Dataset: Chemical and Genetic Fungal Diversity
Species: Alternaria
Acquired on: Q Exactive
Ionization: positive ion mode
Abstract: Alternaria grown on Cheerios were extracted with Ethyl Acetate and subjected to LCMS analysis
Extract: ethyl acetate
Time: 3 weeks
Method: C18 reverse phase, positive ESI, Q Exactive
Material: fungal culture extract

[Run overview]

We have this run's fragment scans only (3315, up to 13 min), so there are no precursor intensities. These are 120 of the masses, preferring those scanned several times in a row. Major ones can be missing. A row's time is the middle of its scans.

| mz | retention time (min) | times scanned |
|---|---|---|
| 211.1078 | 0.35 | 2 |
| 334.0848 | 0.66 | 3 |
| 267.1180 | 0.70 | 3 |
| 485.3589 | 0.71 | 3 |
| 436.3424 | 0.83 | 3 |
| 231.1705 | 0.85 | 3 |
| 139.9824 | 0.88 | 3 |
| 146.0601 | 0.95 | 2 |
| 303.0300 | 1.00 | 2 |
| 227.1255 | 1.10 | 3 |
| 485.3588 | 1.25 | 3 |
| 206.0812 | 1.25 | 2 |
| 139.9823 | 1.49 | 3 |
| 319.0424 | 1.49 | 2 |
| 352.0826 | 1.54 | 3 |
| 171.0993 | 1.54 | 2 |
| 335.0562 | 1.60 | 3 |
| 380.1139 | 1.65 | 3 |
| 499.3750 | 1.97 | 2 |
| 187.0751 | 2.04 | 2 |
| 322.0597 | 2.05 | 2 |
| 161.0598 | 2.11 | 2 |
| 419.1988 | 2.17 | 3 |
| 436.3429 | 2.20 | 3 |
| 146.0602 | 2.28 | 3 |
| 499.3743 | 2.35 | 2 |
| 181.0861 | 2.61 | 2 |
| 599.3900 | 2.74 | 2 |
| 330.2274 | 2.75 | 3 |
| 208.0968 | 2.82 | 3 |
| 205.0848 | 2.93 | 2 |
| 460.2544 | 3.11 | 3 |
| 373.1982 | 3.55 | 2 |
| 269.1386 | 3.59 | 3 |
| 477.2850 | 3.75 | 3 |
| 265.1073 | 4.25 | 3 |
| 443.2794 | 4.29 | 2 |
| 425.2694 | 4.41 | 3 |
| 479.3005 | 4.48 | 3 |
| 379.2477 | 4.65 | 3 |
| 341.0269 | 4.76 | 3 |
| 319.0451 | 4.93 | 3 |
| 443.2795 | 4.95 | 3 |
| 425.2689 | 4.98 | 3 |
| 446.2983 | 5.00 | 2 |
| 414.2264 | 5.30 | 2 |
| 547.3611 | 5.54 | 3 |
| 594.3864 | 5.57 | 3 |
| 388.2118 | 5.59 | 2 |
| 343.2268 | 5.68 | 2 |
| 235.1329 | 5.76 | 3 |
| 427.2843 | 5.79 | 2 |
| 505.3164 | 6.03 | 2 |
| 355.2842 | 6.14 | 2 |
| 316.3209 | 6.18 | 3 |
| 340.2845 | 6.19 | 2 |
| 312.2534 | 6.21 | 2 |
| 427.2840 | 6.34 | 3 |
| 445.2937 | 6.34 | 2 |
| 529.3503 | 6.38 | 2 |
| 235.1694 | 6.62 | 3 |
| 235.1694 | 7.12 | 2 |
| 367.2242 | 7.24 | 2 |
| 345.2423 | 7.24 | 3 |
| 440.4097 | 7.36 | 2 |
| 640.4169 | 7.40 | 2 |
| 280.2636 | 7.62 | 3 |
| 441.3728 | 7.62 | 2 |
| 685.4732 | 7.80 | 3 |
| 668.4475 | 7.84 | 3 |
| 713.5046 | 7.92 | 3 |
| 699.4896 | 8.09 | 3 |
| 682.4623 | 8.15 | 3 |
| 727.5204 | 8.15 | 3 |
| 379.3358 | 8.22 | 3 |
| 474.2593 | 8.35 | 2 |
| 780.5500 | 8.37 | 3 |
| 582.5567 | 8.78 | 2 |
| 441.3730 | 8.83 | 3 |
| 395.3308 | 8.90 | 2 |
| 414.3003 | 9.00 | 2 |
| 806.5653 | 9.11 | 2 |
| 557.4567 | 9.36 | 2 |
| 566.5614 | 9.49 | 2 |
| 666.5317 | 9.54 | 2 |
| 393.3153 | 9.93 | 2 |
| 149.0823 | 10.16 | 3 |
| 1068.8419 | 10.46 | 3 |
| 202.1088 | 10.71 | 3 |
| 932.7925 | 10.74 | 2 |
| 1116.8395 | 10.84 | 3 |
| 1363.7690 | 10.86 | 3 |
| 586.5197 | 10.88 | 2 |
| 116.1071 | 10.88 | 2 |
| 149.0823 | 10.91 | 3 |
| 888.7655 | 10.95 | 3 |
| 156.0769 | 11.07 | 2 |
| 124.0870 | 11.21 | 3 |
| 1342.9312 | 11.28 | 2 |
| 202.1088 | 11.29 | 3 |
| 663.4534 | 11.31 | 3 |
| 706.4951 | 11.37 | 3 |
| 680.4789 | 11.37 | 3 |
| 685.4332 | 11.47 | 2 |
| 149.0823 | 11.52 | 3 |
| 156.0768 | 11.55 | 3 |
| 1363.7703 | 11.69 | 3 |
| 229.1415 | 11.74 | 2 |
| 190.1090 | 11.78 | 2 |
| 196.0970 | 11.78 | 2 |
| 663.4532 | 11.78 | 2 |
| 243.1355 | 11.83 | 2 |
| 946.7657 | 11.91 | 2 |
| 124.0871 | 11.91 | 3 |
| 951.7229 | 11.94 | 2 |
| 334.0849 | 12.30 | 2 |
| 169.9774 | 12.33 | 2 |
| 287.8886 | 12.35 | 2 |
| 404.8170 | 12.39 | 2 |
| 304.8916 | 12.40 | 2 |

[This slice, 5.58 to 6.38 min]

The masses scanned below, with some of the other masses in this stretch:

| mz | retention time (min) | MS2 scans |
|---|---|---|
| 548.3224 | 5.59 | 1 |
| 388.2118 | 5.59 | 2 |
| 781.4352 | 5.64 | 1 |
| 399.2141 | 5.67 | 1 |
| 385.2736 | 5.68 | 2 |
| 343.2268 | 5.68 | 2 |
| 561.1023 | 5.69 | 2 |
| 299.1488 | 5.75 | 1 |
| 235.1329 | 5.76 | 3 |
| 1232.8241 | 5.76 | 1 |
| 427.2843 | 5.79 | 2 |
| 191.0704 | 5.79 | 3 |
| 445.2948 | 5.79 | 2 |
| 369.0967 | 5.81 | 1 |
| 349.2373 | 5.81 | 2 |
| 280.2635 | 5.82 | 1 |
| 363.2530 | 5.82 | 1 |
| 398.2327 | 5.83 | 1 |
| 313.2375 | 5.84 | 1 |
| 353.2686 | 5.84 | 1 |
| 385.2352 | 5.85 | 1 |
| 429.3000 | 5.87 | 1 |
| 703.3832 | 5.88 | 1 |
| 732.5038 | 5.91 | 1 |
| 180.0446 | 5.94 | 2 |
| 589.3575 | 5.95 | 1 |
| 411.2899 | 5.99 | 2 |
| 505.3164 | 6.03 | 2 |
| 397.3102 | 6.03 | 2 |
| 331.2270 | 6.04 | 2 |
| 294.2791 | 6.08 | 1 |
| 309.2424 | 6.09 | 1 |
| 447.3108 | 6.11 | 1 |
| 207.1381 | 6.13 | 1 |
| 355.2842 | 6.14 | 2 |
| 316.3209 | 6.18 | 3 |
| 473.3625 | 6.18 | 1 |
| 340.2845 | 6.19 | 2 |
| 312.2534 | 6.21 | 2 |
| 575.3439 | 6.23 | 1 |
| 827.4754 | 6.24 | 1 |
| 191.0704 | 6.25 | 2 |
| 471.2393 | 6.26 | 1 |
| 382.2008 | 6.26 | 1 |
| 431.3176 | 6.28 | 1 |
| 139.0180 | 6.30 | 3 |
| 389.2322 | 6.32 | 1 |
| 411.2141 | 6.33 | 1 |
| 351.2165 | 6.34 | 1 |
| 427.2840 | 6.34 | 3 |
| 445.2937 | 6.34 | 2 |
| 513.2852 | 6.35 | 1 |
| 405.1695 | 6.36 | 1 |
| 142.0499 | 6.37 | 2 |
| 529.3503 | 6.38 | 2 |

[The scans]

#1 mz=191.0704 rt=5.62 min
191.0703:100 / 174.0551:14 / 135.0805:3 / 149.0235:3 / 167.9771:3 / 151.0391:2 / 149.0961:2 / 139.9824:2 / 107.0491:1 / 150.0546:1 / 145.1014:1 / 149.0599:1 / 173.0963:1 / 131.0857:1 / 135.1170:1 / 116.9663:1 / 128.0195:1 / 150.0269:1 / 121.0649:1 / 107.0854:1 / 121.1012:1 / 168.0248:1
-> Likely calcium adduct ion: CaC5H15N2O3+.

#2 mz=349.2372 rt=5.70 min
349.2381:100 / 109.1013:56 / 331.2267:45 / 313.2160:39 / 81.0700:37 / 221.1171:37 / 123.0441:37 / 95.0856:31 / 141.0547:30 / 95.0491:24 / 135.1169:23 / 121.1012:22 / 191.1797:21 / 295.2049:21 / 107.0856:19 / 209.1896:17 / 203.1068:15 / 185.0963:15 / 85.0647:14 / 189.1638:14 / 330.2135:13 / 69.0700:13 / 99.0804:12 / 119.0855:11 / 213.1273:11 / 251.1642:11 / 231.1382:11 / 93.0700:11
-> Composition C21H33O4+; not identified further.
Peak assignments: 349.2381: C21H33O4+ (precursor); 331.2267: C21H31O3+; 313.2160: C21H29O2+; 295.2049: C21H27O+; 251.1642: C15H23O3+; 231.1382: C15H19O2+; 221.1171: C13H17O3+; 209.1896: C14H25O+; 203.1068: C13H15O2+; 191.1797: C14H23+; 189.1638: C14H21+; 185.0963: C13H13O+; 141.0547: C7H9O3+; 135.1169: C10H15+; 123.0441: C7H7O2+; 121.1012: C9H13+; 119.0855: C9H11+; 109.1013: C8H13+; 107.0856: C8H11+; 99.0804: C6H11O+; 95.0856: C7H11+; 95.0491: C6H7O+; 93.0700: C7H9+; 85.0647: C5H9O+; 81.0700: C6H9+; 69.0700: C5H9+

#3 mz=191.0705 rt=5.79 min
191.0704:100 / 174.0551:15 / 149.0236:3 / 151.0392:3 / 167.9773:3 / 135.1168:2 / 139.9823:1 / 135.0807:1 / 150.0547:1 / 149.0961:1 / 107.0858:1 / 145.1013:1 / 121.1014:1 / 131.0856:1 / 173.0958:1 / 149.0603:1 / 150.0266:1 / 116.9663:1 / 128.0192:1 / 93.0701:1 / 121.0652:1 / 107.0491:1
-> Likely calcium adduct ion: CaC5H15N2O3+.

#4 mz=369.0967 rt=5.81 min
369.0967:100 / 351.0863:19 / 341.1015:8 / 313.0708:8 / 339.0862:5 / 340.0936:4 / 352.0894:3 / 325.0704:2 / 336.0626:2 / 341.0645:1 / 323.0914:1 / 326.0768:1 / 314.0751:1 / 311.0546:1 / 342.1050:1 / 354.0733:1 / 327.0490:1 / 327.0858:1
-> Composition C20H17O7+; not identified further. Likely class: Anthracenes.
Peak assignments: 369.0967: C20H17O7+ (precursor); 351.0863: C20H15O6+; 341.1015: C19H17O6+; 341.0645: C18H13O7+; 340.0936: C19H16O6+•; 339.0862: C19H15O6+; 327.0490: C17H11O7+; 325.0704: C18H13O6+; 323.0914: C19H15O5+; 313.0708: C17H13O6+; 311.0546: C17H11O6+

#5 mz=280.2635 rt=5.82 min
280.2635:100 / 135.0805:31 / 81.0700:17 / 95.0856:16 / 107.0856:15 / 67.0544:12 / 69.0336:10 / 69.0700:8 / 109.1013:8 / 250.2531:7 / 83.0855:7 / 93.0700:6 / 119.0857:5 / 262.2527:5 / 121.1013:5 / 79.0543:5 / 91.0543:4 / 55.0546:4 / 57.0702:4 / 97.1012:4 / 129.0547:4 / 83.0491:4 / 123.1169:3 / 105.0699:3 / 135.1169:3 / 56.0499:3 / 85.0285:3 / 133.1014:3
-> Composition C18H34NO+; not identified further.
Peak assignments: 280.2635: C18H34NO+ (precursor); 262.2527: C18H32N+; 250.2531: C17H32N+; 135.1169: C10H15+; 135.0805: C9H11O+; 133.1014: C10H13+; 123.1169: C9H15+; 121.1013: C9H13+; 119.0857: C9H11+; 109.1013: C8H13+; 107.0856: C8H11+; 105.0699: C8H9+; 97.1012: C7H13+; 95.0856: C7H11+; 93.0700: C7H9+; 91.0543: C7H7+; 83.0855: C6H11+; 83.0491: C5H7O+; 81.0700: C6H9+; 79.0543: C6H7+; 69.0700: C5H9+; 69.0336: C4H5O+; 67.0544: C5H7+; 57.0702: C4H9+; 56.0499: C3H6N+; 55.0546: C4H7+

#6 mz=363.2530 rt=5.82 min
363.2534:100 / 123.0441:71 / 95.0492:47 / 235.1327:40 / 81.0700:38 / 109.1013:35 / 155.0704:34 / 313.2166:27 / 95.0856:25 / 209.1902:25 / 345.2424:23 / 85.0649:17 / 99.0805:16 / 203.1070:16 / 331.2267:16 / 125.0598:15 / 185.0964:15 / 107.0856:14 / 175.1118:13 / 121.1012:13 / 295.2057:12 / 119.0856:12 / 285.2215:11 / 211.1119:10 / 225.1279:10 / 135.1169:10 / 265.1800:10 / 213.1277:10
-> Composition C22H35O4+; not identified further. Likely class: Prenol lipids.
Peak assignments: 363.2534: C22H35O4+ (precursor); 345.2424: C22H33O3+; 331.2267: C21H31O3+; 313.2166: C21H29O2+; 295.2057: C21H27O+; 285.2215: C20H29O+; 265.1800: C16H25O3+; 235.1327: C14H19O3+; 209.1902: C14H25O+; 203.1070: C13H15O2+; 185.0964: C13H13O+; 175.1118: C12H15O+; 155.0704: C8H11O3+; 135.1169: C10H15+; 125.0598: C7H9O2+; 123.0441: C7H7O2+; 121.1012: C9H13+; 119.0856: C9H11+; 109.1013: C8H13+; 107.0856: C8H11+; 99.0805: C6H11O+; 95.0856: C7H11+; 95.0492: C6H7O+; 85.0649: C5H9O+; 81.0700: C6H9+

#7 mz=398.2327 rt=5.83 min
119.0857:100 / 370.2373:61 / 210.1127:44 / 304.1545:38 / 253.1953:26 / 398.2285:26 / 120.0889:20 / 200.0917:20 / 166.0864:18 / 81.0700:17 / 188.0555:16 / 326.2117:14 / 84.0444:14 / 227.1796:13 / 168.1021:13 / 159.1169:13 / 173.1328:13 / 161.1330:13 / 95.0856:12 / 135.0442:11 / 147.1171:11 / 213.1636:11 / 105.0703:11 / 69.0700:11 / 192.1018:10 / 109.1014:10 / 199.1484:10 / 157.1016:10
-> Ion C24H32NO4+, likely [M+H]+ of C24H31NO4; structure open.
Possible structures for C24H31NO4 [M+H]+ (probability): Altercrasin E, CC=CC1C=C2C=CC3CC(C)CCC3C2(C)C(=O)C12C(=O)NC(C(C)O)C2=O (0.10); CC=CC=CC1C=CC2CC(C)C=CC2C1(C)C(O)=C1C(=O)NC(C(C)O)C1=O (in silico) (0.10); none of these (0.80)
Peak assignments: 398.2285: C24H32NO4+ (precursor); 370.2373: C23H32NO3+; 326.2117: C21H28NO2+; 304.1545: C17H22NO4+; 253.1953: C19H25+; 227.1796: C17H23+; 213.1636: C16H21+; 210.1127: C11H16NO3+; 200.0917: C9H14NO4+; 199.1484: C15H19+; 192.1018: C11H14NO2+; 173.1328: C13H17+; 168.1021: C9H14NO2+; 166.0864: C9H12NO2+; 161.1330: C12H17+; 159.1169: C12H15+; 157.1016: C12H13+; 147.1171: C11H15+; 135.0442: C8H7O2+; 119.0857: C9H11+; 109.1014: C8H13+; 105.0703: C8H9+; 95.0856: C7H11+; 84.0444: C4H6NO+; 81.0700: C6H9+; 69.0700: C5H9+

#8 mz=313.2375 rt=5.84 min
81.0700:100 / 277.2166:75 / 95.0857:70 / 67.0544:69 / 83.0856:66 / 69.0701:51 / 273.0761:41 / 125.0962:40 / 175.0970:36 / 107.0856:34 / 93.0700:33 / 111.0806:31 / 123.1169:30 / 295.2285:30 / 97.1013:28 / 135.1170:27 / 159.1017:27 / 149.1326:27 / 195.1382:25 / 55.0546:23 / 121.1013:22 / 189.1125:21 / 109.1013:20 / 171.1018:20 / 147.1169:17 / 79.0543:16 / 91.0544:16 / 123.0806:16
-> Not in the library, but it fragments like FA 18:2;O offset by +15.9949 = +O. That gives C18H32O4 ([M+H]+). The formula is firmer than the structure.
Peak assignments: 277.2166: C18H29O2+; 189.1125: C9H17O4+; 149.1326: C11H17+; 147.1169: C11H15+; 135.1170: C10H15+; 125.0962: C8H13O+; 123.1169: C9H15+; 123.0806: C8H11O+; 121.1013: C9H13+; 111.0806: C7H11O+; 109.1013: C8H13+; 107.0856: C8H11+; 97.1013: C7H13+; 95.0857: C7H11+; 93.0700: C7H9+; 91.0544: C7H7+; 83.0856: C6H11+; 81.0700: C6H9+; 79.0543: C6H7+; 69.0701: C5H9+; 67.0544: C5H7+; 55.0546: C4H7+

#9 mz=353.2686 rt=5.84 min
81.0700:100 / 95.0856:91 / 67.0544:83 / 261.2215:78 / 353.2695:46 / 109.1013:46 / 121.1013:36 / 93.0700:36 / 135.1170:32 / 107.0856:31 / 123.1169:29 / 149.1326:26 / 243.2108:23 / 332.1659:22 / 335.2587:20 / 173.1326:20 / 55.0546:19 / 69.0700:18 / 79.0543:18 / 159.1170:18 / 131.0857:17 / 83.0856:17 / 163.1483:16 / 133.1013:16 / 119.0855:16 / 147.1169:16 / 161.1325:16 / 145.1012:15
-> [M+H]+ of MG 18:3, C21H36O4.
Peak assignments: 353.2695: C21H37O4+ (precursor); 335.2587: C21H35O3+; 261.2215: C18H29O+; 243.2108: C18H27+; 173.1326: C13H17+; 163.1483: C12H19+; 161.1325: C12H17+; 159.1170: C12H15+; 149.1326: C11H17+; 147.1169: C11H15+; 145.1012: C11H13+; 135.1170: C10H15+; 133.1013: C10H13+; 131.0857: C10H11+; 123.1169: C9H15+; 121.1013: C9H13+; 119.0855: C9H11+; 109.1013: C8H13+; 107.0856: C8H11+; 95.0856: C7H11+; 93.0700: C7H9+; 83.0856: C6H11+; 81.0700: C6H9+; 79.0543: C6H7+; 69.0700: C5H9+; 67.0544: C5H7+; 55.0546: C4H7+

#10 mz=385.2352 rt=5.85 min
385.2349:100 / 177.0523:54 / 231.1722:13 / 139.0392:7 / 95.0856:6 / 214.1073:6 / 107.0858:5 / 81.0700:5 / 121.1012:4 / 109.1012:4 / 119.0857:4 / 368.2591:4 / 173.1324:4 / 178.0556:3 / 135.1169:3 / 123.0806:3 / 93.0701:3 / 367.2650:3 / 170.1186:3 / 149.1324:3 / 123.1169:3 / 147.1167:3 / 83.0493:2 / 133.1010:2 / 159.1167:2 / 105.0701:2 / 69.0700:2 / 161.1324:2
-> Ion C22H34NaO4+, likely [M+Na]+ of C22H34O4; structure open. Likely class: Prenol lipids.
Peak assignments: 385.2349: C22H34NaO4+ (precursor); 231.1722: C14H24NaO+; 177.0523: C8H10NaO3+; 173.1324: C13H17+; 149.1324: C11H17+; 147.1167: C11H15+; 139.0392: C7H7O3+; 135.1169: C10H15+; 133.1010: C10H13+; 123.1169: C9H15+; 123.0806: C8H11O+; 121.1012: C9H13+; 119.0857: C9H11+; 109.1012: C8H13+; 107.0858: C8H11+; 95.0856: C7H11+; 93.0701: C7H9+; 83.0493: C5H7O+; 81.0700: C6H9+

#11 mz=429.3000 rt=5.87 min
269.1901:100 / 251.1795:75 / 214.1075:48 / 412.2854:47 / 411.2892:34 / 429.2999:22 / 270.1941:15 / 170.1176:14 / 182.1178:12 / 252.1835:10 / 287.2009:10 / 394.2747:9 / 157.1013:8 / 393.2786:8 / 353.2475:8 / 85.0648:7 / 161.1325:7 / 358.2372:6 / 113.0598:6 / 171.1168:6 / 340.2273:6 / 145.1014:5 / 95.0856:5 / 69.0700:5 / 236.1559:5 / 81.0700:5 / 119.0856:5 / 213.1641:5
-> Ion C27H41O4+, likely [M+H]+ of C27H40O4; structure open.
Possible structures for C27H40O4 [M+H]+ (probability): CC1C2C(CC3C4CCC5=CC(=O)CCC5(C)C4CCC32C)OC12CCC(C)(CO)O2 (in silico) (0.06); CC1C2C(CC3C4CC=C5CC(=O)CCC5(C)C4CCC32C)OC12CCC(C)(O)CO2 (0.04); CC(CCC1OC2CC3C4CCC5=CC(=O)CCC5(C)C4CCC3(C)C2C1C)C(=O)O (0.04); none of these (0.86)
Peak assignments: 429.2999: C27H41O4+ (precursor); 411.2892: C27H39O3+; 393.2786: C27H37O2+; 353.2475: C24H33O2+; 287.2009: C19H27O2+; 269.1901: C19H25O+; 251.1795: C19H23+; 213.1641: C16H21+; 171.1168: C13H15+; 161.1325: C12H17+; 157.1013: C12H13+; 145.1014: C11H13+; 119.0856: C9H11+; 113.0598: C6H9O2+; 95.0856: C7H11+; 85.0648: C5H9O+; 81.0700: C6H9+; 69.0700: C5H9+

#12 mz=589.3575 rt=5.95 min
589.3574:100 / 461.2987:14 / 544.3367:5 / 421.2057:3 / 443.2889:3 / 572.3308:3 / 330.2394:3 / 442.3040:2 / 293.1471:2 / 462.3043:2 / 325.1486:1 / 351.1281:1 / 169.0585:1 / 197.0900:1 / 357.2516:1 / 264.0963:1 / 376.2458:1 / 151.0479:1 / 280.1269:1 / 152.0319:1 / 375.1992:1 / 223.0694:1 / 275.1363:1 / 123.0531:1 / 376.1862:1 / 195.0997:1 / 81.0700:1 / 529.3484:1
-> Ion C29H50N4NaO7+, likely [M+Na]+ of C29H50N4O7; structure open.
Peak assignments: 589.3574: C29H50N4NaO7+ (precursor); 572.3308: C29H47N3NaO7+; 544.3367: C28H47N3NaO6+; 443.2889: C24H40N2NaO4+; 442.3040: C24H41N3NaO3+; 421.2057: C18H30N4NaO6+; 376.1862: C19H26N3O5+; 375.1992: C17H28N4NaO4+; 357.2516: C20H34N2NaO2+; 351.1281: C13H20N4NaO6+; 325.1486: C12H22N4NaO5+; 293.1471: C13H22N2NaO4+; 280.1269: C11H19N3NaO4+; 275.1363: C13H20N2NaO3+; 264.0963: C10H15N3NaO4+; 223.0694: C8H12N2NaO4+; 197.0900: C7H14N2NaO3+; 195.0997: C9H16NaO3+; 169.0585: C5H10N2NaO3+; 152.0319: C5H7NNaO3+; 151.0479: C5H8N2NaO2+; 123.0531: C4H8N2NaO+; 81.0700: C6H9+

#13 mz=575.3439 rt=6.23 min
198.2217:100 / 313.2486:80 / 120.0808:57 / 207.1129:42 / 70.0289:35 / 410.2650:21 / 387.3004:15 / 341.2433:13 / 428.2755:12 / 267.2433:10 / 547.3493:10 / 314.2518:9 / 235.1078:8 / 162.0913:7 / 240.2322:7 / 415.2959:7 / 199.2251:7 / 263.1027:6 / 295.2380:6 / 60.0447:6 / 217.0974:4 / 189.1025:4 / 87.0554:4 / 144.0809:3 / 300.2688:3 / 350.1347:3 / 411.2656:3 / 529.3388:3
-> Ion C30H47N4O7+, likely [M+H]+ of C30H46N4O7; structure open. Likely class: Carboxylic acids and derivatives.
Peak assignments: 547.3493: C29H47N4O6+; 428.2755: C21H38N3O6+; 415.2959: C25H39N2O3+; 410.2650: C21H36N3O5+; 387.3004: C24H39N2O2+; 341.2433: C18H33N2O4+; 313.2486: C17H33N2O3+; 295.2380: C17H31N2O2+; 267.2433: C16H31N2O+; 263.1027: C13H15N2O4+; 240.2322: C15H30NO+; 235.1078: C12H15N2O3+; 217.0974: C12H13N2O2+; 207.1129: C11H15N2O2+; 198.2217: C13H28N+; 189.1025: C11H13N2O+; 162.0913: C10H12NO+; 120.0808: C8H10N+; 70.0289: C3H4NO+; 60.0447: C2H6NO+

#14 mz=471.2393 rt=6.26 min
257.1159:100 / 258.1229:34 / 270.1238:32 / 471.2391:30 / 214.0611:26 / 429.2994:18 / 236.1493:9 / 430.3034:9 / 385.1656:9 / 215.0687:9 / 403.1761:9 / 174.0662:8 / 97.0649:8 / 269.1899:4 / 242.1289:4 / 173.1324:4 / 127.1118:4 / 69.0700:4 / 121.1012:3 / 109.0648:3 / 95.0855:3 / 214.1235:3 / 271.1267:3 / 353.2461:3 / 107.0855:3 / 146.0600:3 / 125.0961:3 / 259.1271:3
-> Small ions: 97.0649 C6H9O+. Candidate ion formulas, none certain: C28H31N4O3+ 0.12. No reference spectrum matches.

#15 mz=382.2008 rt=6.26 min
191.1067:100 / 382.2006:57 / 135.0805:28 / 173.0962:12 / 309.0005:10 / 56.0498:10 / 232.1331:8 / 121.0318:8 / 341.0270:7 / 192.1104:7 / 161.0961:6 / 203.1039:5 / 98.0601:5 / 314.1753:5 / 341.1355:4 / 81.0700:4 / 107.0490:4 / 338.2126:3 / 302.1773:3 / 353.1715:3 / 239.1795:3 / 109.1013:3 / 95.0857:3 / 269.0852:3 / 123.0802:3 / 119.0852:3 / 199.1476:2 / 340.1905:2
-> Composition C23H28NO4+; not identified further. Likely class: Benzene and substituted derivatives.
Peak assignments: 382.2006: C23H28NO4+ (precursor); 314.1753: C19H24NO3+; 232.1331: C14H18NO2+; 191.1067: C12H15O2+; 173.0962: C12H13O+; 161.0961: C11H13O+; 135.0805: C9H11O+; 107.0490: C7H7O+; 98.0601: C5H8NO+; 81.0700: C6H9+; 56.0498: C3H6N+

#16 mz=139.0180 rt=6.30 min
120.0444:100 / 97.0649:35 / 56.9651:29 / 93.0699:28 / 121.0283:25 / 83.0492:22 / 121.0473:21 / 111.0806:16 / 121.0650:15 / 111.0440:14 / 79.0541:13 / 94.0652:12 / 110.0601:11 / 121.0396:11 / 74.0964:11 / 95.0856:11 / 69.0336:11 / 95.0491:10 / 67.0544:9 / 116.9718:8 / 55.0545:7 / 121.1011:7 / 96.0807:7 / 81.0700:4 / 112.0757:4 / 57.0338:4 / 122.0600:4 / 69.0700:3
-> Likely calcium adduct ion: CaC4H7N2O+. This scan alone may not settle the call.

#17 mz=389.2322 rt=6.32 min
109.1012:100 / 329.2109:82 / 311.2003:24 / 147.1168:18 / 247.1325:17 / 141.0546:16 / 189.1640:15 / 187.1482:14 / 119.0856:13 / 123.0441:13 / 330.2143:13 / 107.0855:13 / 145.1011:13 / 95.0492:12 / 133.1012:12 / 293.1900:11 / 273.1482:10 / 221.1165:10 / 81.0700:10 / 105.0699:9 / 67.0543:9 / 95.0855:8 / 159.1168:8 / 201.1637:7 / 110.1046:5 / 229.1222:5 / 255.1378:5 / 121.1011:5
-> Ion C23H33O5+, likely [M+H]+ of C23H32O5; structure open. Likely class: Prenol lipids.
Possible structures for C23H32O5 [M+H]+ (probability): Tricycloalternarene b, CC(=O)OCC(C)=CCCC(C)C1=CCC2(C)OC3=C(CC12)C(=O)C(O)CC3 (0.11); CC(=O)OC(C)(C)C=CCC(C)C1=CCC2(C)OC3=C(CC12)C(=O)C(O)CC3 (in silico) (0.04); CC(=O)OCC(C)=CCCC(C)C1=CCC2(C)OC3=C(CC12)C(=O)CCC3O (in silico) (0.04); none of these (0.81)
Peak assignments: 329.2109: C21H29O3+; 311.2003: C21H27O2+; 293.1900: C21H25O+; 273.1482: C17H21O3+; 255.1378: C17H19O2+; 247.1325: C15H19O3+; 229.1222: C15H17O2+; 221.1165: C13H17O3+; 201.1637: C15H21+; 189.1640: C14H21+; 187.1482: C14H19+; 159.1168: C12H15+; 147.1168: C11H15+; 145.1011: C11H13+; 141.0546: C7H9O3+; 133.1012: C10H13+; 123.0441: C7H7O2+; 121.1011: C9H13+; 119.0856: C9H11+; 109.1012: C8H13+; 107.0855: C8H11+; 105.0699: C8H9+; 95.0855: C7H11+; 95.0492: C6H7O+; 81.0700: C6H9+; 67.0543: C5H7+

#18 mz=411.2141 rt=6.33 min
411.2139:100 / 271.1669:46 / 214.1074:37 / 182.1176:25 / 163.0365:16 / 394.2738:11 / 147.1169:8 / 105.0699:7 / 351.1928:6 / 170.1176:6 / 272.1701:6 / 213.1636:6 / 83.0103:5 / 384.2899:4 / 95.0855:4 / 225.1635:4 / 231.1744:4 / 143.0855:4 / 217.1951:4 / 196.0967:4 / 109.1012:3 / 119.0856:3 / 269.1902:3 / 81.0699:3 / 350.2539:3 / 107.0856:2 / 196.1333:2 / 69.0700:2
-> Comes out with scan 17, and the two masses fit one molecule, C23H32O5, as [M+H]+ there and [M+Na]+ here. That would make the ion C23H32NaO5+.
Possible structures for C23H32O5 [M+Na]+ (probability): Tricycloalternarene b, CC(=O)OCC(C)=CCCC(C)C1=CCC2(C)OC3=C(CC12)C(=O)C(O)CC3 (0.10); none of these (0.90)
Peak assignments: 411.2139: C23H32NaO5+ (precursor); 351.1928: C21H28NaO3+; 271.1669: C16H24NaO2+; 269.1902: C19H25O+; 231.1744: C16H23O+; 225.1635: C17H21+; 217.1951: C16H25+; 213.1636: C16H21+; 163.0365: C7H8NaO3+; 147.1169: C11H15+; 143.0855: C11H11+; 119.0856: C9H11+; 109.1012: C8H13+; 107.0856: C8H11+; 105.0699: C8H9+; 95.0855: C7H11+; 83.0103: C2H4NaO2+; 81.0699: C6H9+; 69.0700: C5H9+

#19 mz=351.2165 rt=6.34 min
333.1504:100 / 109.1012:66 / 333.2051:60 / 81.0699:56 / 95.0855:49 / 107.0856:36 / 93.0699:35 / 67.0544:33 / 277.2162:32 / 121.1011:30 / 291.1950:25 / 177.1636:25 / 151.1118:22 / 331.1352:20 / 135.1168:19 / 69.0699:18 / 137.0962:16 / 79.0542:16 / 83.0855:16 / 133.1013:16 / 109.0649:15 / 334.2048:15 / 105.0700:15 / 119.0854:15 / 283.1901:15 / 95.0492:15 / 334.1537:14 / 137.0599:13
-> Ion C20H31O5+, likely [M+H]+ of C20H30O5; structure open.
Peak assignments: 333.2051: C20H29O4+; 291.1950: C18H27O3+; 283.1901: C16H27O4+; 277.2162: C18H29O2+; 177.1636: C13H21+; 151.1118: C10H15O+; 137.0962: C9H13O+; 137.0599: C8H9O2+; 135.1168: C10H15+; 133.1013: C10H13+; 121.1011: C9H13+; 119.0854: C9H11+; 109.1012: C8H13+; 109.0649: C7H9O+; 107.0856: C8H11+; 105.0700: C8H9+; 95.0855: C7H11+; 95.0492: C6H7O+; 93.0699: C7H9+; 83.0855: C6H11+; 81.0699: C6H9+; 79.0542: C6H7+; 69.0699: C5H9+; 67.0544: C5H7+

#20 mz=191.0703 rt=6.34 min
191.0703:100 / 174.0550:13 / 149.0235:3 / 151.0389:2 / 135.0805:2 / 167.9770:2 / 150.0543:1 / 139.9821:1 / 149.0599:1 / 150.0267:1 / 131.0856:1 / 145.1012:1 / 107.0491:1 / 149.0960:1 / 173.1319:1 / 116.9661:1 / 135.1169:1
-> Likely calcium adduct ion: CaC5H15N2O3+.

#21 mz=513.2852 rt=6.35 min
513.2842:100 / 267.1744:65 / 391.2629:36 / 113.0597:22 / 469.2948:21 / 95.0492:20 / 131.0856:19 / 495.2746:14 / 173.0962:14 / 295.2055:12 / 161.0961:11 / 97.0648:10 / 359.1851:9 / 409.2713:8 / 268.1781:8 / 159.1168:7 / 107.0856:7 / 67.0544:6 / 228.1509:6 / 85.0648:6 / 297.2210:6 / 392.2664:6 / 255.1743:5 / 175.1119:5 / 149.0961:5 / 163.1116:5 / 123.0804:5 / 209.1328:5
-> Losses from the precursor: H2O to 495.2746, CO2 to 469.2948. Candidate ion formulas, none certain: C30H41O7+ 0.88. If C30H41O7+: assigned product ions: 495.2746 C30H39O6+, 469.2948 C29H41O5+, 391.2629 C27H35O2+, 359.1851 C21H27O5+, 297.2210 C21H29O+, 295.2055 C21H27O+, 267.1744 C19H23O+, 255.1743 C18H23O+, 209.1328 C16H17+, 175.1119 C12H15O+, 173.0962 C12H13O+, 163.1116 C11H15O+, 161.0961 C11H13O+, 159.1168 C12H15+, 149.0961 C10H13O+, 131.0856 C10H11+, 123.0804 C8H11O+, 113.0597 C6H9O2+, 107.0856 C8H11+, 97.0648 C6H9O+, 95.0492 C6H7O+, 85.0648 C5H9O+, 67.0544 C5H7+. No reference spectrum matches.

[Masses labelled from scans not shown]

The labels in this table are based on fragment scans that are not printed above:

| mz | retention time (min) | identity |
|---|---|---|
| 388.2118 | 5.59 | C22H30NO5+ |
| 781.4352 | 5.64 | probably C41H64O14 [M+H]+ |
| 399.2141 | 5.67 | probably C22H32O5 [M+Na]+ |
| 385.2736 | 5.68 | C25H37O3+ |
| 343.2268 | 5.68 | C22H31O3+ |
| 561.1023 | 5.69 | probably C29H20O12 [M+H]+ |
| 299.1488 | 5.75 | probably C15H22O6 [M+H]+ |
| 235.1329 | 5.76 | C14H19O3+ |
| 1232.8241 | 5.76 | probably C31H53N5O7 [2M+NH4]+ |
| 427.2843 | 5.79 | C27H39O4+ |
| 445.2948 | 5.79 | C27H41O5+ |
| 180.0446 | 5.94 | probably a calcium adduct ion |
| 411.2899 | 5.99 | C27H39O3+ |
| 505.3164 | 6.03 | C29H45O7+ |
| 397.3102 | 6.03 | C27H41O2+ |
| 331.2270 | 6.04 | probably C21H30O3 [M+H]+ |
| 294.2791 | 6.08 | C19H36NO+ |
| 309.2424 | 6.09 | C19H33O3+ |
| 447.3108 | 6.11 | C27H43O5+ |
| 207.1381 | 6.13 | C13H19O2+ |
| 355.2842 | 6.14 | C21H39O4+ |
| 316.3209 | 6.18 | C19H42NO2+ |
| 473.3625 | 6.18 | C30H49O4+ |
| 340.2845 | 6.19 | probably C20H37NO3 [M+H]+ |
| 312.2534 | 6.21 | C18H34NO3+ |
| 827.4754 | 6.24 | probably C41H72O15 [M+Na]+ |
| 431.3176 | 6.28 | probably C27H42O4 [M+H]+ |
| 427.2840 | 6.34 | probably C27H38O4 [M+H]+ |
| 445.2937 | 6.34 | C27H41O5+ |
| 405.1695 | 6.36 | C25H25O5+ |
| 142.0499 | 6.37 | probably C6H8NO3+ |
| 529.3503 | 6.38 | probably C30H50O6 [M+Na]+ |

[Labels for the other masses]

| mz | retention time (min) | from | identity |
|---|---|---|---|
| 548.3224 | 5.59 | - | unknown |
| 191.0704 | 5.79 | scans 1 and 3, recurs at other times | probably a calcium adduct ion (perhaps background, or a peak's tail) |
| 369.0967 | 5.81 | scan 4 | C20H17O7+ |
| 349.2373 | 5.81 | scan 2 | C21H33O4+ |
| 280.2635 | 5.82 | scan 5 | C18H34NO+ |
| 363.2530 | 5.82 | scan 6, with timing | probably [M+H]+ of the molecule that gives 385.2352 (C22H34O4) |
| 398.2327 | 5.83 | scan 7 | probably C24H31NO4 [M+H]+ |
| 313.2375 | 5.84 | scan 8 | probably C18H32O4 [M+H]+ |
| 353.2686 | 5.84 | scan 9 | MG 18:3, C21H36O4 [M+H]+ |
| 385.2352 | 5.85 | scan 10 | probably C22H34O4 [M+Na]+ |
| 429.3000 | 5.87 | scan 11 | probably C27H40O4 [M+H]+ |
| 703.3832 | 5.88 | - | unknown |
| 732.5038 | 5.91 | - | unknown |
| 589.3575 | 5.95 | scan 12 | probably C29H50N4O7 [M+Na]+ |
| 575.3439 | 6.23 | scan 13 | probably C30H46N4O7 [M+H]+ |
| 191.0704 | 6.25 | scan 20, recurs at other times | probably a calcium adduct ion (perhaps background, or a peak's tail) |
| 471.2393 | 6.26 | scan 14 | unknown |
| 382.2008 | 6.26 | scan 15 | C23H28NO4+ |
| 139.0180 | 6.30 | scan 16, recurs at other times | probably a calcium adduct ion (perhaps background, or a peak's tail) |
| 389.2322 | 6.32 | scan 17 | probably C23H32O5 [M+H]+ |
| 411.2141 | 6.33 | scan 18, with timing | probably [M+Na]+ of the molecule that gives 389.2322 (C23H32O5) |
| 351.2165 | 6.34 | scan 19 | probably C20H30O5 [M+H]+ |
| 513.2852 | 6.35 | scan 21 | unknown |

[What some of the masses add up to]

- At 5.85 min, 2 masses probably come from one molecule, C22H34O4: 385.2352 [M+Na]+ and 363.2530 [M+H]+.
- At 6.32 min, 2 masses probably come from one molecule, C23H32O5: 389.2322 [M+H]+ and 411.2141 [M+Na]+.